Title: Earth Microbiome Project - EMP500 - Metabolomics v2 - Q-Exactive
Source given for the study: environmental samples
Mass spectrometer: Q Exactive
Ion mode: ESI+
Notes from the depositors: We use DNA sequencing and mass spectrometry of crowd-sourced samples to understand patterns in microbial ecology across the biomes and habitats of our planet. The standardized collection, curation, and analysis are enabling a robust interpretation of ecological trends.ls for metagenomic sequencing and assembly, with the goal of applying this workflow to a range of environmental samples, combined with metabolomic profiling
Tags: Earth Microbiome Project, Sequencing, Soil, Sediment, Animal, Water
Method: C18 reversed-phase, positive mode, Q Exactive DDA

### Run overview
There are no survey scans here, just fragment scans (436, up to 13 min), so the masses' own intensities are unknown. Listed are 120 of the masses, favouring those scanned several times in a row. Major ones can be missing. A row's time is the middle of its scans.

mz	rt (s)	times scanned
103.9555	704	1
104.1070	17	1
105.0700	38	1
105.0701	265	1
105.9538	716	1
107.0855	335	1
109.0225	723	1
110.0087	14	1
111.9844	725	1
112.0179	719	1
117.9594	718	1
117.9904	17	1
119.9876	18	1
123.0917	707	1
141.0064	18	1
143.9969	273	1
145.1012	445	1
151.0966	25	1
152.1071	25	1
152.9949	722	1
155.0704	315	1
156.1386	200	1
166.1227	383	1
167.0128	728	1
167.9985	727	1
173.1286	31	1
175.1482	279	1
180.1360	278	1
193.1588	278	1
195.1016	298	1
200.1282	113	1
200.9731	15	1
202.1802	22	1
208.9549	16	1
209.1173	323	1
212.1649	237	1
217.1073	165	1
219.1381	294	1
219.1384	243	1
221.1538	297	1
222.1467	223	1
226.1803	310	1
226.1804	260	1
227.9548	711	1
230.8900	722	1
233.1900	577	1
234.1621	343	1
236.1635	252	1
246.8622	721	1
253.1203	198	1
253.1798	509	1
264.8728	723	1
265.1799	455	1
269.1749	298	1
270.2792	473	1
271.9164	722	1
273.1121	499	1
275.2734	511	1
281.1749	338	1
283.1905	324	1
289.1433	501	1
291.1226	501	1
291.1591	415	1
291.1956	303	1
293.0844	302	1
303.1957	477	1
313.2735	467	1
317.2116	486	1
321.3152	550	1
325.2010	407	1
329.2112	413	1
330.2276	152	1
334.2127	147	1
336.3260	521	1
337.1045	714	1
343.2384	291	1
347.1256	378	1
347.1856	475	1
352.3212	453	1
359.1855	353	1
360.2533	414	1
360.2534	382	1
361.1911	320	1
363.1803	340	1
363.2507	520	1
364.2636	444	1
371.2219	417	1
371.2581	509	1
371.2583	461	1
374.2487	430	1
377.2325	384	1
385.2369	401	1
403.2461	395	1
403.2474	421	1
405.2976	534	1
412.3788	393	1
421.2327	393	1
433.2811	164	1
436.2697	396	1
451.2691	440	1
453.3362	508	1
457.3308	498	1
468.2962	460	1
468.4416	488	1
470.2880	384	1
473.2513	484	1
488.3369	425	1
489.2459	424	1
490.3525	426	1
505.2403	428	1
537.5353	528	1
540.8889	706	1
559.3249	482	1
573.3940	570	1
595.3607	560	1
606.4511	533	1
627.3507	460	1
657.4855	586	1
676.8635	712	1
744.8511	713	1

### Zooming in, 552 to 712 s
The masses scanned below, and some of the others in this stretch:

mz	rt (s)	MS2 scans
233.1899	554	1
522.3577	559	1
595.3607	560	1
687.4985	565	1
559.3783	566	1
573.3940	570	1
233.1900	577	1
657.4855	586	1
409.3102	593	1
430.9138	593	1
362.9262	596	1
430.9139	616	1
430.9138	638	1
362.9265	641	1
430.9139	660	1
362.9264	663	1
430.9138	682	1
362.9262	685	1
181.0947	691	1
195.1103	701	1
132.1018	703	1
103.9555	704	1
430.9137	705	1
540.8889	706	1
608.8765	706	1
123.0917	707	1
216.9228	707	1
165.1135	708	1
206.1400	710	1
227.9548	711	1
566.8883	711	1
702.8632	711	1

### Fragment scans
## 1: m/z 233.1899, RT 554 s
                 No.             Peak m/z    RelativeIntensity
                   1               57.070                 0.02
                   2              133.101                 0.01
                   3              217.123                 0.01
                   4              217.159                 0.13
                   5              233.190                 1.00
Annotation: Likely formula C16H24O ([M+H]+, ion C16H25O+). Estimated probability 0.76.
Assigned peaks: 233.190: C16H25O+ (precursor) | 217.159: C15H21O+ (loss of CH4) | 133.101: C10H13+ | 57.070: C4H9+

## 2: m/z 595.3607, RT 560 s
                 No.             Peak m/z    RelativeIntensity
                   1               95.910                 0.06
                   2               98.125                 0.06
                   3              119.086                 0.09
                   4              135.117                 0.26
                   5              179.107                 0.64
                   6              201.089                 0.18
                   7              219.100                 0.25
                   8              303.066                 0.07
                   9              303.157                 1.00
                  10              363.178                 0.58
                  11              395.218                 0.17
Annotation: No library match. Candidate ion formulas, none certain: C34H52NaO7+, score 0.34. Fragments with one fitting formula: 135.117 C10H15+, 119.086 C9H11+.

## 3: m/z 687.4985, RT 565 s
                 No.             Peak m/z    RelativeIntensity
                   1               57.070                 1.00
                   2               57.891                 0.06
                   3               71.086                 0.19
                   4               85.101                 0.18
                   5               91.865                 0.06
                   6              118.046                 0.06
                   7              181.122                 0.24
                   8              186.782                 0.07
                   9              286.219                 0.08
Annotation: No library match. Candidate ion formulas, none certain: C45H67O5+, score 0.51; C37H71N2O7S+, score 0.21. The first would be C45H66O5 as [M+H]+. If C45H67O5+: fragment formulas: 181.122 C11H17O2+, 85.101 C6H13+, 71.086 C5H11+, 57.070 C4H9+.

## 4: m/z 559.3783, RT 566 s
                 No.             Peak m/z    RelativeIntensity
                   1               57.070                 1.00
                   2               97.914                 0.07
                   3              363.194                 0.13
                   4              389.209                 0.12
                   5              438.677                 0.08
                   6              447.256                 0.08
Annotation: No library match. Candidate ion formulas, none certain: C37H51O4+, score 0.26. Fragments with one fitting formula: 57.070 C4H9+.

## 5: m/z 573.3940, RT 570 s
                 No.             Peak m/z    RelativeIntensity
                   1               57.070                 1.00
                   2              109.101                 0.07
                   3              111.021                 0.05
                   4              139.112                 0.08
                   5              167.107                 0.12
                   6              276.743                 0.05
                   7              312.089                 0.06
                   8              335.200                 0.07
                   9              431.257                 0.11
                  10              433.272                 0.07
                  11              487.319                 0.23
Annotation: Best ion formula, uncertain: C38H53O4+. Estimated probability 0.61.
Assigned peaks: 433.272: C29H37O3+ | 431.257: C29H35O3+ | 335.200: C23H27O2+ | 167.107: C10H15O2+ | 139.112: C9H15O+ | 109.101: C8H13+ | 57.070: C4H9+

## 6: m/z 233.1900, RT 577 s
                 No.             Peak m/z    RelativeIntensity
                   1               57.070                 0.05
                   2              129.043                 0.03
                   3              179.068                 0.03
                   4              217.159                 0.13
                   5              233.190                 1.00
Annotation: Likely formula C16H24O ([M+H]+, ion C16H25O+). Estimated probability 0.78.
Assigned peaks: 233.190: C16H25O+ (precursor) | 217.159: C15H21O+ (loss of CH4) | 57.070: C4H9+

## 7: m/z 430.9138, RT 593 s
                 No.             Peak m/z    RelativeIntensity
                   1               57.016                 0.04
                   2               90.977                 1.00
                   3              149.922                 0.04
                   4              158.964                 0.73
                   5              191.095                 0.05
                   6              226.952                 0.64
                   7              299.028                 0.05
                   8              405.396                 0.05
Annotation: Likely salt cluster ion. Estimated probability 0.84.

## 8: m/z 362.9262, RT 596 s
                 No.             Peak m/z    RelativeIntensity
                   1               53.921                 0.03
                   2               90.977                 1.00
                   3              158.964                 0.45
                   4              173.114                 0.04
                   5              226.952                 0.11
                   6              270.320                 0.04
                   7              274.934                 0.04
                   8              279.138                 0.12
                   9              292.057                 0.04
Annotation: Likely salt cluster ion. Estimated probability 0.94.

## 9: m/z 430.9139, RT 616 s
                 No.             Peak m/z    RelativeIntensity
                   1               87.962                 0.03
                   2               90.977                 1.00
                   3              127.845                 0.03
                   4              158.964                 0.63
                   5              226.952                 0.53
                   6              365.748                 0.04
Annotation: Likely salt cluster ion. Estimated probability 0.84.

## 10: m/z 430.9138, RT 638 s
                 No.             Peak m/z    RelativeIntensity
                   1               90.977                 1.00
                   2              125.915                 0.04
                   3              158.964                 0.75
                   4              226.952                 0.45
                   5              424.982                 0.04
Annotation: Likely salt cluster ion. Estimated probability 0.84.

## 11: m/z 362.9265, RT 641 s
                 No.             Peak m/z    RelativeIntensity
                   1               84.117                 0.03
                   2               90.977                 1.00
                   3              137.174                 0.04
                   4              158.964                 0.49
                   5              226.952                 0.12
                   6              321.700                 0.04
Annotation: Likely salt cluster ion. Estimated probability 0.94.

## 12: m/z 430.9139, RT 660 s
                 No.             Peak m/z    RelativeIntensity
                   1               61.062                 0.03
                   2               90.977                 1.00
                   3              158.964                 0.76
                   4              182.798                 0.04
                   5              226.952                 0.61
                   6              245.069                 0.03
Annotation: Likely salt cluster ion. Estimated probability 0.84.

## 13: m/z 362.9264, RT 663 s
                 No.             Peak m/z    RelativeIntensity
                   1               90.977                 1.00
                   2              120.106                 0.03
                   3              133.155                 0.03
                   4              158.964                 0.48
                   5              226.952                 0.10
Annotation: Likely salt cluster ion. Estimated probability 0.94.

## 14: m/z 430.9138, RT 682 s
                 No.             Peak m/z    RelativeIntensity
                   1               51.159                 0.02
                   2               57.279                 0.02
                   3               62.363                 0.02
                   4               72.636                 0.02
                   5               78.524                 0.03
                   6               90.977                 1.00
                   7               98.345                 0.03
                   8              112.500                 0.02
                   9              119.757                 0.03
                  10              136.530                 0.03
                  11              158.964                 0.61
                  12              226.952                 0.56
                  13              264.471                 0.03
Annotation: Likely salt cluster ion. Estimated probability 0.84.

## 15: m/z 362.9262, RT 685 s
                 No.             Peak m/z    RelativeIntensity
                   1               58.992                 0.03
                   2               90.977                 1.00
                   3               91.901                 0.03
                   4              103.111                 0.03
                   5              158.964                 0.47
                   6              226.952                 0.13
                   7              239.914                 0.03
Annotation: Likely salt cluster ion. Estimated probability 0.94.

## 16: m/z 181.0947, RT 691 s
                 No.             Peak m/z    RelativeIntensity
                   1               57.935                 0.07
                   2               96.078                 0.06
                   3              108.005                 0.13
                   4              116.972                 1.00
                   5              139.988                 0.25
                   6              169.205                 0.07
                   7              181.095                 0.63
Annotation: Best ion formula, uncertain: C7H14N2NaO2+. Some main peaks are unassigned, so the spectrum may be mixed.

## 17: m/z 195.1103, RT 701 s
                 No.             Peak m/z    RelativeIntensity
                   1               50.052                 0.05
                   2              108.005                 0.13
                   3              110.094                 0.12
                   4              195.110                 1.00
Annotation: Likely formula C8H16N2O2 ([M+Na]+, ion C8H16N2NaO2+). Estimated probability 0.82.
Assigned peaks: 195.110: C8H16N2NaO2+ (precursor) | 110.094: C5H13NNa+ (loss of C3H3NO2) | 108.005: C3H3NNaO2+ (loss of C5H13N)

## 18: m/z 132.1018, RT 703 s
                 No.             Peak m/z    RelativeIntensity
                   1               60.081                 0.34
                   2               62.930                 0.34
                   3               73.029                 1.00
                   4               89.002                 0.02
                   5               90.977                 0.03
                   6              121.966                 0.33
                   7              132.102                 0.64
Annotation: Likely formula C6H14NO2 ([M]+, ion C6H14NO2+). Estimated probability 0.80.
Chance of each structure: 2-formyloxyethyl(trimethyl)azanium, C[N+](C)(C)CCOC=O as [M]+, p=44% | Beta-alanine betaine, C[N+](C)(C)CCC(=O)[O-] as [M+H]+, p=11% | something else, p=45%
Assigned peaks: 132.102: C6H14NO2+ (precursor) | 73.029: C3H5O2+ (loss of C3H9N) | 60.081: C3H10N+ (loss of C3H4O2)

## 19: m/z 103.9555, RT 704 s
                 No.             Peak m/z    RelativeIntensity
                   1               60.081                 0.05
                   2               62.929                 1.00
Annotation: Likely inorganic or metal-containing ion. This scan alone may not settle the call. Estimated probability 0.78.

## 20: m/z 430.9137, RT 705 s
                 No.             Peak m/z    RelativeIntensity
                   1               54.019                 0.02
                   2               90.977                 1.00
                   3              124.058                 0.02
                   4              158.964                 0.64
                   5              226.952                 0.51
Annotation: Likely salt cluster ion. Estimated probability 0.84.

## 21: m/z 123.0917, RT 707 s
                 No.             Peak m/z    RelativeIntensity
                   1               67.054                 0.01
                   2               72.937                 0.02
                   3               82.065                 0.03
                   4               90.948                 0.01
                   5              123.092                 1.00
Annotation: Ion formula C7H11N2+; adduct and structure open. Estimated probability 1.00.
Assigned peaks: 123.092: C7H11N2+ (precursor) | 82.065: C5H8N+ (loss of C2H3N) | 67.054: C5H7+ (loss of C2H4N2)

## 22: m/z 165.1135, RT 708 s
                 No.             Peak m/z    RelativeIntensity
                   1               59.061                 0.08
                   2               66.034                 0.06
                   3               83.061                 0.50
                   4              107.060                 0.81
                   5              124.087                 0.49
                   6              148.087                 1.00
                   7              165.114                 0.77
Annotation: Ion formula C8H13N4+; adduct and structure open. Estimated probability 1.00.
Assigned peaks: 165.114: C8H13N4+ (precursor) | 148.087: C8H10N3+ (loss of NH3) | 124.087: C6H10N3+ (loss of C2H3N) | 107.060: C6H7N2+ (loss of C2H6N2) | 83.061: C4H7N2+ (loss of C4H6N2) | 66.034: C4H4N+ (loss of C4H9N3) | 59.061: C2H7N2+

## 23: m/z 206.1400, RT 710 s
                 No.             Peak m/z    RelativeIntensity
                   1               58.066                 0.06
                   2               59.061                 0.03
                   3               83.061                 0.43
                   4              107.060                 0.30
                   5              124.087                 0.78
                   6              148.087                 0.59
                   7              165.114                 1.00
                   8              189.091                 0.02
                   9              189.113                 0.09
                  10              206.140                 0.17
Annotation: Ion formula C10H16N5+; adduct and structure open. Estimated probability 1.00.
Assigned peaks: 206.140: C10H16N5+ (precursor) | 189.113: C10H13N4+ (loss of NH3) | 165.114: C8H13N4+ (loss of C2H3N) | 148.087: C8H10N3+ (loss of C2H6N2) | 124.087: C6H10N3+ (loss of C4H6N2) | 107.060: C6H7N2+ (loss of C4H9N3) | 83.061: C4H7N2+ | 58.066: C3H8N+

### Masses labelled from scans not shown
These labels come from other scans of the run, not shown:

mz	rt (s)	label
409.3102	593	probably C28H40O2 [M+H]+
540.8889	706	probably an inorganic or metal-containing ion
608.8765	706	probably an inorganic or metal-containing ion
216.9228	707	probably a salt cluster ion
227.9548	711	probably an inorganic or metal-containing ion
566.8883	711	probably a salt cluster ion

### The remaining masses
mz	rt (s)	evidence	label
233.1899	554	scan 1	probably C16H24O [M+H]+
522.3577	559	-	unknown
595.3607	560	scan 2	unknown
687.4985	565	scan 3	unknown
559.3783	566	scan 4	unknown
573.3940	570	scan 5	tentatively C38H53O4+
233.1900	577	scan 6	probably C16H24O [M+H]+
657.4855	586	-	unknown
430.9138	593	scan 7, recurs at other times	probably a salt cluster ion (perhaps background, or a peak's tail)
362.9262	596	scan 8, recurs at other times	probably a salt cluster ion (perhaps background, or a peak's tail)
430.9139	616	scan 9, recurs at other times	probably a salt cluster ion (perhaps background, or a peak's tail)
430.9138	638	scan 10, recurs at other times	probably a salt cluster ion (perhaps background, or a peak's tail)
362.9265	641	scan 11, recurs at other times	probably a salt cluster ion (perhaps background, or a peak's tail)
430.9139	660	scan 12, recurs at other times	probably a salt cluster ion (perhaps background, or a peak's tail)
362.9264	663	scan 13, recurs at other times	probably a salt cluster ion (perhaps background, or a peak's tail)
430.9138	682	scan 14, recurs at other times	probably a salt cluster ion (perhaps background, or a peak's tail)
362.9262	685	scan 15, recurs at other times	probably a salt cluster ion (perhaps background, or a peak's tail)
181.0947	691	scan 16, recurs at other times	tentatively C7H14N2NaO2+ (the spectrum may be mixed) (perhaps background, or a peak's tail)
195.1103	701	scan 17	probably C8H16N2O2 [M+Na]+
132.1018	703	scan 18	probably C6H14NO2 [M]+
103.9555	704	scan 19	probably an inorganic or metal-containing ion
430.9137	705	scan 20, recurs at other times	probably a salt cluster ion (perhaps background, or a peak's tail)
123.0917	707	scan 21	C7H11N2+
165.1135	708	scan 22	C8H13N4+
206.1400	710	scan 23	C10H16N5+
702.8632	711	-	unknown